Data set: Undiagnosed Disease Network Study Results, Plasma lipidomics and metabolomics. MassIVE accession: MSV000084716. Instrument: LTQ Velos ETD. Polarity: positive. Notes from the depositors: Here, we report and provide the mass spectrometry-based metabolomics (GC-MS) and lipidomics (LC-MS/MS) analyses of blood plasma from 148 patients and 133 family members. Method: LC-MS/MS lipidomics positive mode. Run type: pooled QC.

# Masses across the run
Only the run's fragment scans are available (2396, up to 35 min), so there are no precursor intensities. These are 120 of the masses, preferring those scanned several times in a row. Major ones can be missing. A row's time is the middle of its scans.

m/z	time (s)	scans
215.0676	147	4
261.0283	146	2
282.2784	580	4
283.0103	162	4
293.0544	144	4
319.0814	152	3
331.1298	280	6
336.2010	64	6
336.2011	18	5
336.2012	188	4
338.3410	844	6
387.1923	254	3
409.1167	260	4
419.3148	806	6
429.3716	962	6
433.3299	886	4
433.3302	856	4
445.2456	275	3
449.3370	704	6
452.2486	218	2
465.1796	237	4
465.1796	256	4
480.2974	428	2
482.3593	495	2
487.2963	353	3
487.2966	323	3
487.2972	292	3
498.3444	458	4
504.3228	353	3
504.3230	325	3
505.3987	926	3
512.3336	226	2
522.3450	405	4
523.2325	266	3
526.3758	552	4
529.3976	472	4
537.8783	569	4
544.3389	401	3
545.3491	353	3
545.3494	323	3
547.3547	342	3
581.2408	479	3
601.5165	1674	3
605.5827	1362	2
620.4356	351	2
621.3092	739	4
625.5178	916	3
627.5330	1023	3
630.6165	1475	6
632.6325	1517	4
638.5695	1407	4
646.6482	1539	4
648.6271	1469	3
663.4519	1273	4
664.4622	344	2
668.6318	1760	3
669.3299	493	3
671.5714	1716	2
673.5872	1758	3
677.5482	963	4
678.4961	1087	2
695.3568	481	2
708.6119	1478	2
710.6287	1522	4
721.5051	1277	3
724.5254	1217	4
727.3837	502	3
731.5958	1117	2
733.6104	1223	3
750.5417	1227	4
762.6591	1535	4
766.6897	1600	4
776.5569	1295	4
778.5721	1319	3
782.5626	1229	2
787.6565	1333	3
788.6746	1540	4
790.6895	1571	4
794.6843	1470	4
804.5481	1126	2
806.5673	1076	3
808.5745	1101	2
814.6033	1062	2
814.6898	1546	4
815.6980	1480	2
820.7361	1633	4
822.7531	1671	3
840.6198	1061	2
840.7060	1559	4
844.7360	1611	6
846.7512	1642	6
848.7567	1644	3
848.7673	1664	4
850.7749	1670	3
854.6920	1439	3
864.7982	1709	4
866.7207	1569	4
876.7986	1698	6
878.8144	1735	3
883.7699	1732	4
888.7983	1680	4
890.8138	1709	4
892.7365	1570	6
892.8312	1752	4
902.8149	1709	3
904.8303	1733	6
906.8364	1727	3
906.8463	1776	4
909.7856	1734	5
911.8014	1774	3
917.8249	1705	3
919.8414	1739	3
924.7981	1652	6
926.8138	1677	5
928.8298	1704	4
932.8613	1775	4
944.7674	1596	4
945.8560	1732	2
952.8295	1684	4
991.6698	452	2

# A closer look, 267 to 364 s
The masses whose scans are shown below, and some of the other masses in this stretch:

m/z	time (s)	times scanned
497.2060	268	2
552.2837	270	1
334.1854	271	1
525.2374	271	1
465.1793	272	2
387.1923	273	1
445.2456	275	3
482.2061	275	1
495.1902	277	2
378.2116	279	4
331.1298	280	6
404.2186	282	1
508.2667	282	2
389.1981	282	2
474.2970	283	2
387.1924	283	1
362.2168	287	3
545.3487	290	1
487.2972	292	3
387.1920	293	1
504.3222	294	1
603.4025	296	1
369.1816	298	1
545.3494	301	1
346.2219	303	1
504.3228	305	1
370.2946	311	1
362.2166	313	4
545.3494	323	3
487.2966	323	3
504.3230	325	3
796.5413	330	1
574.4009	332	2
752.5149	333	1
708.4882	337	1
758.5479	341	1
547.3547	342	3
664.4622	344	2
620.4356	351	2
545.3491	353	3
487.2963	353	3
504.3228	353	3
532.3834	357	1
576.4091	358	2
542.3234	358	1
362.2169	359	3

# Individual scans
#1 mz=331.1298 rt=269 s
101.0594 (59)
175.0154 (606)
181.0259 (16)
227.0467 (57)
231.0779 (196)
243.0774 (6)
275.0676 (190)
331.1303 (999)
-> Best ion formula, uncertain: C15H24O6P+.
Possible structures for C15H23O6P [M+H]+ (probability):
CCCCOP(=O)(OCC1(CO)COC1)Oc1ccccc1 (in silico), p=0.15
something else, p=0.85
Peak assignments:
331.1303 C15H24O6P+ (precursor)
275.0676 C11H16O6P+ loss of C4H8
231.0779 C10H16O4P+ loss of C5H8O2
227.0467 C10H12O4P+ loss of C5H12O2
175.0154 C6H8O4P+ loss of C9H16O2
101.0594 C5H9O2+

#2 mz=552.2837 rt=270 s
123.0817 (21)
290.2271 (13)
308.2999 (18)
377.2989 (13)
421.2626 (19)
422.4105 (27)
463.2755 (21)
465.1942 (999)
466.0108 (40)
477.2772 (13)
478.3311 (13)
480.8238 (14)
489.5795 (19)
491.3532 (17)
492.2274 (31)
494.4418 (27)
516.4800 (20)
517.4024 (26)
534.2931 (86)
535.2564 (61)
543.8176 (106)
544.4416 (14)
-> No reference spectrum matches. Formula candidates: C34H38N3O4+, score 0.56.

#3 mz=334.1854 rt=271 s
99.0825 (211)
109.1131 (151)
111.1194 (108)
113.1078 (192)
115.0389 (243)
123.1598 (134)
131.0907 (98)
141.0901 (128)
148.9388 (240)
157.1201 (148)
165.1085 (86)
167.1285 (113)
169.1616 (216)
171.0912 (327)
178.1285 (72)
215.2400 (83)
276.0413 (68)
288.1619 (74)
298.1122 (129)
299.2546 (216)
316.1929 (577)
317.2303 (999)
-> The ion is C15H28NO7+. This scan alone may not settle the call. Some main peaks are unassigned, so the spectrum may be mixed.

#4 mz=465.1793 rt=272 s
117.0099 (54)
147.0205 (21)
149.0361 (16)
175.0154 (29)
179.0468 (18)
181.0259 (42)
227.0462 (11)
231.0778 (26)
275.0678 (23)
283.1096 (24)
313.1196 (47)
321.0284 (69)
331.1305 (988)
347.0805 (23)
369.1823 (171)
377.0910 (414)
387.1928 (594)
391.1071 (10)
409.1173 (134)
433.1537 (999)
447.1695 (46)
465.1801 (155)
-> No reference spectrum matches. Formula candidates: C20H35O8P2+, score 0.53. The first would be C20H34O8P2 as [M+H]+. If C20H35O8P2+: peaks explained: 447.1695 C20H33O7P2+, 433.1537 C19H31O7P2+, 409.1173 C16H27O8P2+, 377.0910 C15H23O7P2+, 369.1823 C19H30O5P+, 321.0284 C11H15O7P2+, 313.1196 C15H22O5P+, 181.0259 C5H10O5P+. Losses from the precursor: CH4O to 433.1537, C4H8 to 409.1173.

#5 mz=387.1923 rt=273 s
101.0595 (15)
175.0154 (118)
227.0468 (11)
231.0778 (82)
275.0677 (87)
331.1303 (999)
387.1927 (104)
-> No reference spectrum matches. Formula candidates: C19H32O6P+, score 0.51. The first would be C19H31O6P as [M+H]+. If C19H32O6P+: fragment formulas: 331.1303 C15H24O6P+, 275.0677 C11H16O6P+, 231.0778 C10H16O4P+, 175.0154 C6H8O4P+. Losses from the precursor: C4H8 to 331.1303.

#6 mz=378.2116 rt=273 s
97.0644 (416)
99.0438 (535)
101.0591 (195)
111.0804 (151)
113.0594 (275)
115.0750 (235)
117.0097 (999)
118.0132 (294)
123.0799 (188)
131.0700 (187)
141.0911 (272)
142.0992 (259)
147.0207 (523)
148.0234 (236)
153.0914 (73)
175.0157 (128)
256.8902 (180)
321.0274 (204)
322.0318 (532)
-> Best ion formula, uncertain: C17H32NO8+. This scan alone may not settle the call.
Peak assignments:
153.0914 C9H13O2+
141.0911 C8H13O2+
131.0700 C6H11O3+
123.0799 C8H11O+
115.0750 C6H11O2+
113.0594 C6H9O2+
111.0804 C7H11O+
101.0591 C5H9O2+
99.0438 C5H7O2+
97.0644 C6H9O+

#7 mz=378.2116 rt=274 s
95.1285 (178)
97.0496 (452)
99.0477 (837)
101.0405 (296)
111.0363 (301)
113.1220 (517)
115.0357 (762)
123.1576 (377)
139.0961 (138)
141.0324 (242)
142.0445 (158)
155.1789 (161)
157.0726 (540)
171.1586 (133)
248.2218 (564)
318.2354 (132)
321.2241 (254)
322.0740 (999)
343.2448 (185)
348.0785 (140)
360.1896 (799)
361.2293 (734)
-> Best ion formula, uncertain: C17H32NO8+. This scan alone may not settle the call.

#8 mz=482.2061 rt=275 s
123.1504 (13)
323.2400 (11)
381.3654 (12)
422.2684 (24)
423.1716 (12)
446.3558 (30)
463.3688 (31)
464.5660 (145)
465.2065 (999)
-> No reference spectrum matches. Formula candidates: C16H36NO15+, score 0.08.

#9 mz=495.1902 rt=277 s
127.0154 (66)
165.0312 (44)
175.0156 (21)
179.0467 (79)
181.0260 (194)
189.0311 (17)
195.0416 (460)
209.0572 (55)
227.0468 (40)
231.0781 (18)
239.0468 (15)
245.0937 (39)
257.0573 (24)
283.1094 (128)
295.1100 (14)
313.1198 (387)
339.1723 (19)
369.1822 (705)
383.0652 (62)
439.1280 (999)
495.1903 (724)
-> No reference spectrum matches. Formula candidates: C21H37O9P2+, score 0.53. The first would be C21H36O9P2 as [M+H]+. If C21H37O9P2+: assigned product ions: 439.1280 C17H29O9P2+, 383.0652 C13H21O9P2+, 369.1822 C19H30O5P+, 313.1198 C15H22O5P+, 283.1094 C14H20O4P+, 227.0468 C10H12O4P+, 209.0572 C7H14O5P+, 195.0416 C6H12O5P+, 181.0260 C5H10O5P+, 179.0467 C6H12O4P+, 165.0312 C5H10O4P+, 127.0154 C2H8O4P+. Losses from the precursor: C4H8 to 439.1280.

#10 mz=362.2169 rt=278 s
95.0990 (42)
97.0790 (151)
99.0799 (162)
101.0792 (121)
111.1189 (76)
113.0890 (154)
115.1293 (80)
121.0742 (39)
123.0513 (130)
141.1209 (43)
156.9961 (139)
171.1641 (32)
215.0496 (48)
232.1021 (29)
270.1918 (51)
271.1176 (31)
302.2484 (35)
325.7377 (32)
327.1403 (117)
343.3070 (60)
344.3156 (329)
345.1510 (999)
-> Best ion formula, uncertain: C17H32NO7+. This scan alone may not settle the call. Some main peaks are unassigned, so the spectrum may be mixed.

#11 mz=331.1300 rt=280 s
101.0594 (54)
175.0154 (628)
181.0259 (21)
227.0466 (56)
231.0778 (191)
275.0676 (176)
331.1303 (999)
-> Best ion formula, uncertain: C15H24O6P+.
Possible structures for C15H23O6P [M+H]+ (probability):
CCCCOP(=O)(OCC1(CO)COC1)Oc1ccccc1 (in silico), p=0.15
something else, p=0.85
Peak assignments:
331.1303 C15H24O6P+ (precursor)
275.0676 C11H16O6P+ loss of C4H8
231.0778 C10H16O4P+ loss of C5H8O2
227.0466 C10H12O4P+ loss of C5H12O2
175.0154 C6H8O4P+ loss of C9H16O2
101.0594 C5H9O2+

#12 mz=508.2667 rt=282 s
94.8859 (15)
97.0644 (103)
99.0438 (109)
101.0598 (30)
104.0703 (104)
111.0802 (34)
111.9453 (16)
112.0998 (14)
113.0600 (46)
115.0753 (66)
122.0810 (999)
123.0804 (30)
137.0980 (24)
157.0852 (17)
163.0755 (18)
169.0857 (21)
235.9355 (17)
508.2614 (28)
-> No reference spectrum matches. Formula candidates: C30H38NO6+, score 0.42; C23H43NO9P+, score 0.22. Low-mass fragments fit 122.0810 C4H12NO3+, 115.0753 C6H11O2+, 104.0703 C4H10NO2+, 99.0438 C5H7O2+, 97.0644 C6H9O+.

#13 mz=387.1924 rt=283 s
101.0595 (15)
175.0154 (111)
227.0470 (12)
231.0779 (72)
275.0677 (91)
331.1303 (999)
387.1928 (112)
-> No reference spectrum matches. Formula candidates: C19H32O6P+, score 0.37. Losses from the precursor: C4H8 to 331.1303.

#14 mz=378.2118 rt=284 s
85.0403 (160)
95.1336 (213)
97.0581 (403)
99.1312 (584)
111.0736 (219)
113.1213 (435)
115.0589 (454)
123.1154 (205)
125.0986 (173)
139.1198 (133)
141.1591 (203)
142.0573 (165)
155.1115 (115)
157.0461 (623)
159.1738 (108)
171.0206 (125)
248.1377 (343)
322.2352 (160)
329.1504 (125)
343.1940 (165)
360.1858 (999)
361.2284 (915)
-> Best ion formula, uncertain: C17H32NO8+. This scan alone may not settle the call.

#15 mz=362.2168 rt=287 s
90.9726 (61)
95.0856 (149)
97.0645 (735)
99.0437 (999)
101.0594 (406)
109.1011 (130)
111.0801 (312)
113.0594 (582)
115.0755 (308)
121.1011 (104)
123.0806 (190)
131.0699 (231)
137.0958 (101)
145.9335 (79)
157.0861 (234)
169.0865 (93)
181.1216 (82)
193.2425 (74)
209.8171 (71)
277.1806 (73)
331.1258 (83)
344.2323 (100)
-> Ion C17H32NO7+, likely [M+NH4]+ of C17H28O7; structure open.
Peak assignments:
181.1216 C11H17O2+ loss of C6H15NO5
169.0865 C9H13O3+ loss of C8H19NO4
157.0861 C8H13O3+
137.0958 C9H13O+
131.0699 C6H11O3+
123.0806 C8H11O+
121.1011 C9H13+
115.0755 C6H11O2+
113.0594 C6H9O2+
111.0801 C7H11O+
109.1011 C8H13+
101.0594 C5H9O2+
99.0437 C5H7O2+
97.0645 C6H9O+
95.0856 C7H11+

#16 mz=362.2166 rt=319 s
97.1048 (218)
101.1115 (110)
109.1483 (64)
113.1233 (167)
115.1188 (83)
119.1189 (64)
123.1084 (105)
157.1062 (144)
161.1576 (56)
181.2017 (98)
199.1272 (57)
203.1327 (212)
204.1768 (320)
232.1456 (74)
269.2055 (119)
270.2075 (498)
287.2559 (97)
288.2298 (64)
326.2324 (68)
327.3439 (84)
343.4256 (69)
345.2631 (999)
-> The ion is C17H32NO7+. This scan alone may not settle the call.

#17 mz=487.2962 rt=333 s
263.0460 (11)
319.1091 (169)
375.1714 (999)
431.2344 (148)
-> Tentatively CC(C)(C)c1cc2c(c(C(C)(C)C)c1)OP(=O)(O)Oc1c(cc(C(C)(C)C)cc1C(C)(C)C)C2 (C29H43O4P, [M+H]+). Class: Organic phosphoric acids and derivatives.
Possible structures for C29H43O4P [M+H]+ (probability):
CC(C)(C)c1cc2c(c(C(C)(C)C)c1)OP(=O)(O)Oc1c(cc(C(C)(C)C)cc1C(C)(C)C)C2, p=0.54
CC(C)(C)c1ccc2c(C(C)(C)C)c1Cc1c(C(C)(C)C)ccc(c1C(C)(C)C)OP(=O)(O)O2, p=0.04
COP1(=O)Oc2c(cc(C(C)(C)C)cc2C(C)(C)C)-c2cc(C(C)(C)C)cc(C(C)(C)C)c2O1, p=0.04
CC(C)(C)c1cc2c(c(C(C)(C)C)c1)Cc1c(cc(C(C)(C)C)cc1C(C)(C)C)OP(=O)(O)O2, p=0.04
something else, p=0.34
Peak assignments:
431.2344 C25H36O4P+ loss of C4H8
375.1714 C21H28O4P+ loss of C8H16
319.1091 C17H20O4P+ loss of C12H24

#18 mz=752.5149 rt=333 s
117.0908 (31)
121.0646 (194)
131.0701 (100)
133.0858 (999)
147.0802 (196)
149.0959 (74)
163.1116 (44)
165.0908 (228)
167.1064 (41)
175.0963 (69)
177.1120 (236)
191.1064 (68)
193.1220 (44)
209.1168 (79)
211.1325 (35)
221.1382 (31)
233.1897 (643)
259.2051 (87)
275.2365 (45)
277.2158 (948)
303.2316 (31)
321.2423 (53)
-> [M+NH4]+ of C38H70O13; a weak lead is CC(C)(C)CC(C)(C)c1ccc(OCCOCCOCCOCCOCCOCCOCCOCCOCCOCCOCCOCCO)cc1 or something close to it.
Possible structures for C38H70O13 [M+NH4]+ (probability):
CC(C)(C)CC(C)(C)c1ccc(OCCOCCOCCOCCOCCOCCOCCOCCOCCOCCOCCOCCO)cc1, p=0.42
CCCCCCCCc1ccc(OCCOCCOCCOCCOCCOCCOCCOCCOCCOCCOCCOCCO)cc1, p=0.17
something else, p=0.41
Peak assignments:
321.2423 C20H33O3+
277.2158 C18H29O2+
275.2365 C19H31O+
259.2051 C18H27O+
233.1897 C16H25O+
209.1168 C12H17O3+
193.1220 C12H17O2+
191.1064 C12H15O2+
177.1120 C8H17O4+
175.0963 C8H15O4+
167.1064 C10H15O2+
165.0908 C10H13O2+
163.1116 C11H15O+
149.0959 C10H13O+
147.0802 C10H11O+
133.0858 C6H13O3+
131.0701 C6H11O3+
121.0646 C8H9O+

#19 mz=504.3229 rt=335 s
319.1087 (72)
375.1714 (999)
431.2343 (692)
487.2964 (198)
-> Elutes with scan 17, and together they fit one molecule, C29H43O4P, as [M+H]+ there and [M+NH4]+ here. The ion is then C29H47NO4P+.
Possible structures for C29H43O4P [M+NH4]+ (probability):
CC(C)(C)c1cc2c(c(C(C)(C)C)c1)OP(=O)(O)Oc1c(cc(C(C)(C)C)cc1C(C)(C)C)C2, p=0.47
something else, p=0.53
Peak assignments:
487.2964 C29H44O4P+ loss of NH3
431.2343 C25H36O4P+ loss of C4H11N
375.1714 C21H28O4P+ loss of C8H19N
319.1087 C17H20O4P+ loss of C12H27N

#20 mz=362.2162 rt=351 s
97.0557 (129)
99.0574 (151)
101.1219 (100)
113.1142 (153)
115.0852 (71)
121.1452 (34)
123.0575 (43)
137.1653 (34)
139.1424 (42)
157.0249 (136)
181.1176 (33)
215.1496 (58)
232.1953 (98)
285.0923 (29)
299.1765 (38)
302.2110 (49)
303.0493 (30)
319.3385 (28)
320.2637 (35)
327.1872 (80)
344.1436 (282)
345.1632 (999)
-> The ion is C17H32NO7+. This scan alone may not settle the call.

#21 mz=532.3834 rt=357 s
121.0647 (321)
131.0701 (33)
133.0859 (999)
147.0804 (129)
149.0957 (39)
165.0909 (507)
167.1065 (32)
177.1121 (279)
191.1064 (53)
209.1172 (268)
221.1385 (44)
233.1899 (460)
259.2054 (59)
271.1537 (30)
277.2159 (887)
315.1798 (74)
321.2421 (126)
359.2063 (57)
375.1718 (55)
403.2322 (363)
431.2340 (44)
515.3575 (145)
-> Likely CC(C)(C)CC(C)(C)c1ccc(OCCOCCOCCOCCOCCOCCOCCO)cc1 (C28H50O8, [M+NH4]+).
Possible structures for C28H50O8 [M+NH4]+ (probability):
CC(C)(C)CC(C)(C)c1ccc(OCCOCCOCCOCCOCCOCCOCCO)cc1, p=0.73
something else, p=0.27
Peak assignments:
515.3575 C28H51O8+ loss of NH3
403.2322 C20H35O8+ (*c1ccc(OCCOCCOCCOCCOCCOCCOCCO)cc1)
359.2063 C18H31O7+ loss of C10H23NO
315.1798 C16H27O6+
277.2159 C18H29O2+ (*CCOCCOc1ccc(C(C)(C)CC(C)(C)C)cc1)
259.2054 C18H27O+
233.1899 C16H25O+ (*CCOc1ccc(C(C)(C)CC(C)(C)C)cc1)
209.1172 C12H17O3+
191.1064 C12H15O2+
165.0909 C10H13O2+
147.0804 C10H11O+
121.0647 C8H9O+

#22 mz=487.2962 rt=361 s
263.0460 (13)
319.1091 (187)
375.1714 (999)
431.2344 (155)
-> Tentatively CC(C)(C)c1cc2c(c(C(C)(C)C)c1)OP(=O)(O)Oc1c(cc(C(C)(C)C)cc1C(C)(C)C)C2 (C29H43O4P, [M+H]+).
Possible structures for C29H43O4P [M+H]+ (probability):
CC(C)(C)c1cc2c(c(C(C)(C)C)c1)OP(=O)(O)Oc1c(cc(C(C)(C)C)cc1C(C)(C)C)C2, p=0.54
CC(C)(C)c1ccc2c(C(C)(C)C)c1Cc1c(C(C)(C)C)ccc(c1C(C)(C)C)OP(=O)(O)O2, p=0.04
COP1(=O)Oc2c(cc(C(C)(C)C)cc2C(C)(C)C)-c2cc(C(C)(C)C)cc(C(C)(C)C)c2O1, p=0.04
CC(C)(C)c1cc2c(c(C(C)(C)C)c1)Cc1c(cc(C(C)(C)C)cc1C(C)(C)C)OP(=O)(O)O2, p=0.04
something else, p=0.34
Peak assignments:
431.2344 C25H36O4P+ loss of C4H8
375.1714 C21H28O4P+ loss of C8H16
319.1091 C17H20O4P+ loss of C12H24

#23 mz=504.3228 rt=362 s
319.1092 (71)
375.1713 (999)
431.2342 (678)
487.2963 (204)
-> Appears at about the same time as scan 22, and together they fit one molecule, C29H43O4P, as [M+H]+ there and [M+NH4]+ here. That would make the ion C29H47NO4P+.
Possible structures for C29H43O4P [M+NH4]+ (probability):
CC(C)(C)c1cc2c(c(C(C)(C)C)c1)OP(=O)(O)Oc1c(cc(C(C)(C)C)cc1C(C)(C)C)C2, p=0.47
something else, p=0.53
Peak assignments:
487.2963 C29H44O4P+ loss of NH3
431.2342 C25H36O4P+ loss of C4H11N
375.1713 C21H28O4P+ loss of C8H19N
319.1092 C17H20O4P+ loss of C12H27N

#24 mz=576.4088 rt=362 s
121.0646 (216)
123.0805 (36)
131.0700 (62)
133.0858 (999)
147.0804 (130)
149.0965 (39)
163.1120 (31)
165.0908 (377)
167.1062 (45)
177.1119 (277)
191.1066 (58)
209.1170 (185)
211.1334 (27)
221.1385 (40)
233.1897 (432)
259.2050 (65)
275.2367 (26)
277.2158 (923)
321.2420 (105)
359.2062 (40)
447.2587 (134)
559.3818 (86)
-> Tentatively Anapoe-X-114, CC(C)(C)CC(C)(C)c1ccc(OCCOCCOCCOCCOCCOCCOCCOCCO)cc1 (C30H54O9, [M+NH4]+). Class: Benzene and substituted derivatives.
Possible structures for C30H54O9 [M+NH4]+ (probability):
Anapoe-X-114, CC(C)(C)CC(C)(C)c1ccc(OCCOCCOCCOCCOCCOCCOCCOCCO)cc1, p=0.61
something else, p=0.39
Peak assignments:
559.3818 C30H55O9+ loss of NH3
447.2587 C22H39O9+ loss of C8H19N
359.2062 C18H31O7+
277.2158 C18H29O2+
259.2050 C18H27O+
233.1897 C16H25O+
209.1170 C12H17O3+
191.1066 C12H15O2+
177.1119 C8H17O4+
167.1062 C10H15O2+
165.0908 C10H13O2+
147.0804 C10H11O+
133.0858 C6H13O3+
131.0700 C6H11O3+
121.0646 C8H9O+

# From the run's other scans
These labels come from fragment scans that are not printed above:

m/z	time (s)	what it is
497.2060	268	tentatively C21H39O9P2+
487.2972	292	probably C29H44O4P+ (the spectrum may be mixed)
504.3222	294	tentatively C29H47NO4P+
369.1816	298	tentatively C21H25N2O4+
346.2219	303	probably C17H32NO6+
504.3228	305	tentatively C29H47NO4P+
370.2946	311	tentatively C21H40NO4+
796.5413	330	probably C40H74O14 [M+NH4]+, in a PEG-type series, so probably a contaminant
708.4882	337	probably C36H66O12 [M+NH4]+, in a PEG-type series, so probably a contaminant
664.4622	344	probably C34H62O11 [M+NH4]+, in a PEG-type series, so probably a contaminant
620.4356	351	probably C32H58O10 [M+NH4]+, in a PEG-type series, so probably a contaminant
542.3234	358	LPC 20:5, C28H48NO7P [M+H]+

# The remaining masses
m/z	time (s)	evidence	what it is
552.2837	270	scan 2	no label
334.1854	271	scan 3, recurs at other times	probably C15H28NO7+ (the spectrum may be mixed) (perhaps background, or a peak's tail)
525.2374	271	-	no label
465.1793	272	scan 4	no label
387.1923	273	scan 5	no label
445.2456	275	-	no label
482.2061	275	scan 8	no label
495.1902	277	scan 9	no label
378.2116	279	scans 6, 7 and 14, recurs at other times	tentatively C17H32NO8+ (perhaps background, or a peak's tail)
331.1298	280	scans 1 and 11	tentatively C15H24O6P+
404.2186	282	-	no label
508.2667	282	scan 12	no label
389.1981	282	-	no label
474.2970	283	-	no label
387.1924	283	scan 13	no label
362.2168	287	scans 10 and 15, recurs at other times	probably C17H28O7 [M+NH4]+ (perhaps background, or a peak's tail)
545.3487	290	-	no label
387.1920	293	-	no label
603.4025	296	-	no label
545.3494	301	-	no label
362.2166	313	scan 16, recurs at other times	probably C17H32NO7+ (perhaps background, or a peak's tail)
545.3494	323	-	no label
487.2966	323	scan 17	tentatively CC(C)(C)c1cc2c(c(C(C)(C)C)c1)OP(=O)(O)Oc1c(cc(C(C)(C)C)cc1C(C)(C)C)C2, C29H43O4P [M+H]+, usually a lab contaminant
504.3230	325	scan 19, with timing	probably [M+NH4]+ of the molecule that gives 487.2966 (C29H43O4P), usually a lab contaminant
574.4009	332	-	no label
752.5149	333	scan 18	tentatively CC(C)(C)CC(C)(C)c1ccc(OCCOCCOCCOCCOCCOCCOCCOCCOCCOCCOCCOCCO)cc1 or an isomer, C38H70O13 [M+NH4]+, usually a lab contaminant
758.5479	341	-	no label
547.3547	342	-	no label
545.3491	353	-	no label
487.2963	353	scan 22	tentatively CC(C)(C)c1cc2c(c(C(C)(C)C)c1)OP(=O)(O)Oc1c(cc(C(C)(C)C)cc1C(C)(C)C)C2, C29H43O4P [M+H]+, usually a lab contaminant
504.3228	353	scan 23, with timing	probably [M+NH4]+ of the molecule that gives 487.2963 (C29H43O4P), usually a lab contaminant
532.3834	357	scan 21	likely CC(C)(C)CC(C)(C)c1ccc(OCCOCCOCCOCCOCCOCCOCCO)cc1, C28H50O8 [M+NH4]+, usually a lab contaminant
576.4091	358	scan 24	tentatively Anapoe-X-114, C30H54O9 [M+NH4]+, usually a lab contaminant
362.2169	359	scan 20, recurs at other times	probably C17H32NO7+ (perhaps background, or a peak's tail)

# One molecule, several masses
- At 323 s, 2 masses probably come from one molecule, tentatively CC(C)(C)c1cc2c(c(C(C)(C)C)c1)OP(=O)(O)Oc1c(cc(C(C)(C)C)cc1C(C)(C)C)C2 (C29H43O4P), usually a lab contaminant: 487.2966 [M+H]+ and 504.3230 [M+NH4]+.
- At 353 s, 2 masses probably come from one molecule, tentatively CC(C)(C)c1cc2c(c(C(C)(C)C)c1)OP(=O)(O)Oc1c(cc(C(C)(C)C)cc1C(C)(C)C)C2 (C29H43O4P), usually a lab contaminant: 487.2963 [M+H]+ and 504.3228 [M+NH4]+.